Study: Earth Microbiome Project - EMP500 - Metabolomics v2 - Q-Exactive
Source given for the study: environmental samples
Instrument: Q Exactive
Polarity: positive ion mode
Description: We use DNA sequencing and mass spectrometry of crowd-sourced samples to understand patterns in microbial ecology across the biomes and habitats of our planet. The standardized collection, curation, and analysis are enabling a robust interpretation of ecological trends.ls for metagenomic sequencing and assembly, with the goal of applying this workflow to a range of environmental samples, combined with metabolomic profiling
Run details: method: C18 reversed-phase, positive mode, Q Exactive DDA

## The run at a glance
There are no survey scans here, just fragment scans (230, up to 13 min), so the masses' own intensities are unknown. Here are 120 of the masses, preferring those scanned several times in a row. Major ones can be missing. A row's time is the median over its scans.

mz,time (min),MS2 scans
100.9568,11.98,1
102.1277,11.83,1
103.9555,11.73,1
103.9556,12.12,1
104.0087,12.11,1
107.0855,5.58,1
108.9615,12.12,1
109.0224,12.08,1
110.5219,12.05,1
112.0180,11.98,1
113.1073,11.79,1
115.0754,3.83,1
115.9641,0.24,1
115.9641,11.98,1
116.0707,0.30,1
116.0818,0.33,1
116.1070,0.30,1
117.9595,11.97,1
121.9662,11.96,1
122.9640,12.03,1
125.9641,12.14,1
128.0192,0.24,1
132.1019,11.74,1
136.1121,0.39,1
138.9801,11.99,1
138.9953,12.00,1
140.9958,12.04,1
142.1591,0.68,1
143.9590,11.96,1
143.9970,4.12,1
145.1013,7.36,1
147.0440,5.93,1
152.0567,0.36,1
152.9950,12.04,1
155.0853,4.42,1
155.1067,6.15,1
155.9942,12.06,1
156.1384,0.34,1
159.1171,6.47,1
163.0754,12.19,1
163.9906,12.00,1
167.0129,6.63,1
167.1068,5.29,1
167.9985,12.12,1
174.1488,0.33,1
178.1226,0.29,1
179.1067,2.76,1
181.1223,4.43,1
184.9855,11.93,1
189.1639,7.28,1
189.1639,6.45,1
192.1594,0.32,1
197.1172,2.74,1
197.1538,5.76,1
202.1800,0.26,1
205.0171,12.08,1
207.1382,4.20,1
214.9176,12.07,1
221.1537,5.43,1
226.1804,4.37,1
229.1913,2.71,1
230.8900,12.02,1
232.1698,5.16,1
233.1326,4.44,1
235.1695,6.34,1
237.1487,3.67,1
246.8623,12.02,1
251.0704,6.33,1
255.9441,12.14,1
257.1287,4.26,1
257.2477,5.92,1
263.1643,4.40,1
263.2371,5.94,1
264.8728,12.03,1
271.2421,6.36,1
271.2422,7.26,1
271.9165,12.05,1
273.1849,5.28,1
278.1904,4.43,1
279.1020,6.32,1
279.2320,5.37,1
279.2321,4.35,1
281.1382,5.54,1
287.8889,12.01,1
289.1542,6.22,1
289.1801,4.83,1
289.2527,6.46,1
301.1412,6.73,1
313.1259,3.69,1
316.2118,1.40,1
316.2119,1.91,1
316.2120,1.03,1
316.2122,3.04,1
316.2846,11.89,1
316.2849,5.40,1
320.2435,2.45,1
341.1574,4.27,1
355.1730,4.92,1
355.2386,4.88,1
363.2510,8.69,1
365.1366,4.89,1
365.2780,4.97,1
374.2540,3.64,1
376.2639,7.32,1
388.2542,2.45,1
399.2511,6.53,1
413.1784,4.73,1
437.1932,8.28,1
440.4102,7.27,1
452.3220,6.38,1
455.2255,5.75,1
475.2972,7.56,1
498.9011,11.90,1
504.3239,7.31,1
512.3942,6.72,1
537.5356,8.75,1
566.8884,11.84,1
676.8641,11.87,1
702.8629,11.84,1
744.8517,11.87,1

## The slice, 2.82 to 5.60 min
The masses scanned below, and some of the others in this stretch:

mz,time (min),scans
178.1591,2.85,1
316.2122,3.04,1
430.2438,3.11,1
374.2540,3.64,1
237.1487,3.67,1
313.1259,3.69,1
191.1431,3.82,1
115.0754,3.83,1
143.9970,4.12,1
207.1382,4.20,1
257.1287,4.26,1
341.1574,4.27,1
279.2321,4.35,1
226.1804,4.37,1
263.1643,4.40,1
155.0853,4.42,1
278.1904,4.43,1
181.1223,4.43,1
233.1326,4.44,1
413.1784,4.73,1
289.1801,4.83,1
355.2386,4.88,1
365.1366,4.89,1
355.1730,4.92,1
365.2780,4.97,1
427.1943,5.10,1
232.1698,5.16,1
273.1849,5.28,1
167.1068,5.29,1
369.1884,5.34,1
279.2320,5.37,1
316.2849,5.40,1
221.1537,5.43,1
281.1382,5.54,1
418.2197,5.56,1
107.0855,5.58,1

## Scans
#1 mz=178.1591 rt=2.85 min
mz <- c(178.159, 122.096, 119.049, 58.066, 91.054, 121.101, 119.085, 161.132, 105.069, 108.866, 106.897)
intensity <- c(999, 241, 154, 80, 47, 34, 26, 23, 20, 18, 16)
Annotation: Ion C12H20N+, likely [M+H]+ of C12H19N; structure open.
Assigned peaks: 58.066 C3H8N+; 91.054 C7H7+ loss of C5H13N; 105.069 C8H9+ loss of C4H11N; 119.085 C9H11+ loss of C3H9N; 121.101 C9H13+ loss of C3H7N; 122.096 C8H12N+ loss of C4H8; 161.132 C12H17+ loss of NH3; 178.159 precursor

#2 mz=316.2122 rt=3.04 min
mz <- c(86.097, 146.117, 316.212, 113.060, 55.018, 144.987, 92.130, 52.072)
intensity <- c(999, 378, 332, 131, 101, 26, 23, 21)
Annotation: Ion C16H30NO5+, likely [M+H]+ of C16H29NO5; structure open. This scan alone may not settle the call.
Assigned peaks: 55.018 C3H3O+; 86.097 C5H12N+; 113.060 C6H9O2+; 146.117 C7H16NO2+; 316.212 precursor
Chance of each structure for C16H29NO5 [M+H]+: CC(C)CC(NC(=O)CCCCCCCCC(=O)O)C(=O)O (in silico): 0.08; CCC(C)C(NC(=O)CCCCCCCCC(=O)O)C(=O)O (in silico): 0.04; other: 0.88

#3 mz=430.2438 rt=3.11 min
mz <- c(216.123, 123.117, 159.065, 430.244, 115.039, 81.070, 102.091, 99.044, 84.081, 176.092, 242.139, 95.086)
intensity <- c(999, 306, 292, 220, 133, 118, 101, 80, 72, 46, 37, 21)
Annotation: Likely COC(=O)CCC(=O)OCCN1C(C)(C)CC(OC(=O)CCC(=O)OC)CC1(C)C (C21H35NO8, [M+H]+). Class: Carboxylic acids and derivatives.
Assigned peaks: 81.070 C6H9+; 84.081 C5H10N+ tetrahydropyridinium (piperidine type); 99.044 C5H7O2+; 102.091 C5H12NO+; 115.039 C5H7O3+; 123.117 C9H15+; 159.065 C7H11O4+; 176.092 C7H14NO4+; 216.123 C10H18NO4+; 430.244 precursor
Chance of each structure for C21H35NO8 [M+H]+: COC(=O)CCC(=O)OCCN1C(C)(C)CC(OC(=O)CCC(=O)OC)CC1(C)C: 0.78; other: 0.22

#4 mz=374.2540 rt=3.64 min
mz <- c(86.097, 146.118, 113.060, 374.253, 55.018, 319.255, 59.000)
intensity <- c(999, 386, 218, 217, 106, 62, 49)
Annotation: Ion C19H36NO6+, likely [M+H]+ of C19H35NO6; structure open. This scan alone may not settle the call.
Assigned peaks: 55.018 C3H3O+; 86.097 C5H12N+; 113.060 C6H9O2+; 146.118 C7H16NO2+; 374.253 precursor

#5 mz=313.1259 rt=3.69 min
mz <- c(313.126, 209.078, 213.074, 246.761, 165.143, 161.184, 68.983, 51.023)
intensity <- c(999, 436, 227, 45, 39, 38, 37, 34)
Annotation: Best ion formula, uncertain: C13H22NaO7+.
Assigned peaks: 51.023 C4H3+; 209.078 C9H14NaO4+; 213.074 C8H14NaO5+; 313.126 precursor
Chance of each structure for C13H22O7 [M+Na]+: COC(=O)CC(C)OC(=O)CC(C)OC(=O)CC(C)O: 0.39; other: 0.61

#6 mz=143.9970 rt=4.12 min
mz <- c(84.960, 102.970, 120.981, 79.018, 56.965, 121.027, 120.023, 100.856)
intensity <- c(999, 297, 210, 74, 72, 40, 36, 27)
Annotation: Likely inorganic or metal-containing ion.

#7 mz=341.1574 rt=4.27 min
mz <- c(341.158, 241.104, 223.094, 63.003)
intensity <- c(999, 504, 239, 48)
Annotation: Best ion formula, uncertain: C15H26NaO7+.
Assigned peaks: 223.094 C10H16NaO4+; 241.104 C10H18NaO5+; 341.158 precursor

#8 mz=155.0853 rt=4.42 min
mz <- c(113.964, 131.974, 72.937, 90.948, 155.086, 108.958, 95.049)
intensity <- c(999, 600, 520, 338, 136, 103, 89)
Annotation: Best ion formula, uncertain: C12H11+. May be an in-source fragment. Some main peaks are unassigned, so the spectrum may be mixed.

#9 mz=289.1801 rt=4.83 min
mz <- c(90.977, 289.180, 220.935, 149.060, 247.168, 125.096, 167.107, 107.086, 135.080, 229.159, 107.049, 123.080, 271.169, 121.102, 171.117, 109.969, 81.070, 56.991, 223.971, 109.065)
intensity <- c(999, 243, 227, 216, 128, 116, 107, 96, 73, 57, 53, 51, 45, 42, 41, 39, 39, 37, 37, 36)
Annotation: Ion C18H25O3+, likely [M+H]+ of C18H24O3; structure open. Some main peaks are unassigned, so the spectrum may be mixed.

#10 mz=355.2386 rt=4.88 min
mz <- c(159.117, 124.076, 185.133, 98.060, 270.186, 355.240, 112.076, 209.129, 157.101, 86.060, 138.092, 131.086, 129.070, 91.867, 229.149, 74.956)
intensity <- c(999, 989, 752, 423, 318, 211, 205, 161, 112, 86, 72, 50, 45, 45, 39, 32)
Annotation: Best ion formula, uncertain: C22H31N2O2+.
Assigned peaks: 86.060 C4H8NO+; 98.060 C5H8NO+; 112.076 C6H10NO+; 124.076 C7H10NO+; 129.070 C10H9+; 131.086 C10H11+; 138.092 C8H12NO+; 157.101 C12H13+; 159.117 C12H15+; 185.133 C14H17+; 209.129 C11H17N2O2+; 270.186 C18H24NO+ loss of C4H7NO; 355.240 precursor

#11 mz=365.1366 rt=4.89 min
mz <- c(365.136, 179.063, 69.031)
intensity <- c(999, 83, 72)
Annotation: Best ion formula, uncertain: C20H22NaO5+. This ion alone may not settle the call.

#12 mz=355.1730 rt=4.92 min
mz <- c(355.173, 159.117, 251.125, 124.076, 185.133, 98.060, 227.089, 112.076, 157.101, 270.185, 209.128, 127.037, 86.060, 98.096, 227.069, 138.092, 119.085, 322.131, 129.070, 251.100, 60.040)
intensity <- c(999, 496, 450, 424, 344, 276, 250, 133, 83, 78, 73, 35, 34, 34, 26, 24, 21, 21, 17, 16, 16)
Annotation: Ion C16H28NaO7+, likely [M+Na]+ of C16H28O7; structure open. This scan alone may not settle the call.
Assigned peaks: 119.085 C9H11+; 127.037 C4H8NaO3+; 157.101 C12H13+; 159.117 C12H15+; 185.133 C14H17+; 227.089 C9H16NaO5+; 251.125 C12H20NaO4+; 355.173 precursor
Chance of each structure for C16H28O7 [M+Na]+: COC(=O)C(OC(=O)C(OC(=O)C(O)C(C)C)C(C)C)C(C)C: 0.13; other: 0.87

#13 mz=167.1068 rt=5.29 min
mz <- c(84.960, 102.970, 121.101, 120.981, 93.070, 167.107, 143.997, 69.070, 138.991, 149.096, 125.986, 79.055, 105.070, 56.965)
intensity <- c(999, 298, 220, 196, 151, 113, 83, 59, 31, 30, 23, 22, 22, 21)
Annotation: Best ion formula, uncertain: C10H15O2+. Some main peaks are unassigned, so the spectrum may be mixed.

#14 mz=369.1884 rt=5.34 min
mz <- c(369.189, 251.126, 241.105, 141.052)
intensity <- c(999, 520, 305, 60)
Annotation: Best ion formula, uncertain: C17H30NaO7+.
Assigned peaks: 141.052 C5H10NaO3+; 241.105 C10H18NaO5+; 251.126 C12H20NaO4+; 369.189 precursor

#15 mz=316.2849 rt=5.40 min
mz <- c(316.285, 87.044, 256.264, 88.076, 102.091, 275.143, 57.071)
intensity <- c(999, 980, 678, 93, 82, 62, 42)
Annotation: Tentatively 2-[dodecyl(2-hydroxyethyl)amino]ethyl acetate, CCCCCCCCCCCCN(CCO)CCOC(C)=O or a related isomer (C18H37NO3, [M+H]+).
Assigned peaks: 57.071 C4H9+; 87.044 C4H7O2+; 88.076 C4H10NO+; 102.091 C5H12NO+; 256.264 C16H34NO+ loss of C2H4O2; 316.285 precursor
Chance of each structure for C18H37NO3 [M+H]+: 2-[dodecyl(2-hydroxyethyl)amino]ethyl acetate, CCCCCCCCCCCCN(CCO)CCOC(C)=O: 0.35; other: 0.65

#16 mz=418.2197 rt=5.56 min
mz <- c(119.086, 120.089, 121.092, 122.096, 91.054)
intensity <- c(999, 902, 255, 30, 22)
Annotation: Best ion formula, uncertain: C21H33NNaO6+. This ion alone may not settle the call. Some main peaks are unassigned, so the spectrum may be mixed.

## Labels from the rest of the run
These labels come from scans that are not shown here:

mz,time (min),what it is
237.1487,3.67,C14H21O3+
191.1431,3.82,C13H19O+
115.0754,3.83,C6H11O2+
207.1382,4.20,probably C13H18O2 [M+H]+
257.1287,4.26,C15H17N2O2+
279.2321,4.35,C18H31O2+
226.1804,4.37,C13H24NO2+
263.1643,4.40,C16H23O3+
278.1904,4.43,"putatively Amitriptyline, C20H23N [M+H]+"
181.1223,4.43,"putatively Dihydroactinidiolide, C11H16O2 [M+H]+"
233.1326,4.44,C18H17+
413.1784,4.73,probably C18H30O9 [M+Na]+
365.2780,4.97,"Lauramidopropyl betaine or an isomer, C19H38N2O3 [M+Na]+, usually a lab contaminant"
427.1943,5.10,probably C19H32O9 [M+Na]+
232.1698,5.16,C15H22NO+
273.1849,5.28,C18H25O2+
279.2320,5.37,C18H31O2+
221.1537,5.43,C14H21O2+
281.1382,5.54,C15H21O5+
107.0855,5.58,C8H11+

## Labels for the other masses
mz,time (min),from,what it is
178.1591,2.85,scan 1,probably C12H19N [M+H]+
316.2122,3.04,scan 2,probably C16H29NO5 [M+H]+
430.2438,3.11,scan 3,"likely COC(=O)CCC(=O)OCCN1C(C)(C)CC(OC(=O)CCC(=O)OC)CC1(C)C, C21H35NO8 [M+H]+, usually a lab contaminant"
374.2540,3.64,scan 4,probably C19H35NO6 [M+H]+
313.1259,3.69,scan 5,tentatively C13H22NaO7+
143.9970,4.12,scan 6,probably an inorganic or metal-containing ion
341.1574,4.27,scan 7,tentatively C15H26NaO7+
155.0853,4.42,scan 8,tentatively C12H11+ (the spectrum may be mixed)
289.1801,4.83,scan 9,probably C18H24O3 [M+H]+ (the spectrum may be mixed)
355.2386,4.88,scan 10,tentatively C22H31N2O2+
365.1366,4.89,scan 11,tentatively C20H22NaO5+
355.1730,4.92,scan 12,probably C16H28O7 [M+Na]+
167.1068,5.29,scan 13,tentatively C10H15O2+ (the spectrum may be mixed)
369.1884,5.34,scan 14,tentatively C17H30NaO7+
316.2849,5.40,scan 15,"tentatively 2-[dodecyl(2-hydroxyethyl)amino]ethyl acetate or an isomer, C18H37NO3 [M+H]+, usually a lab contaminant"
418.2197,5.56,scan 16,tentatively C21H33NNaO6+ (the spectrum may be mixed)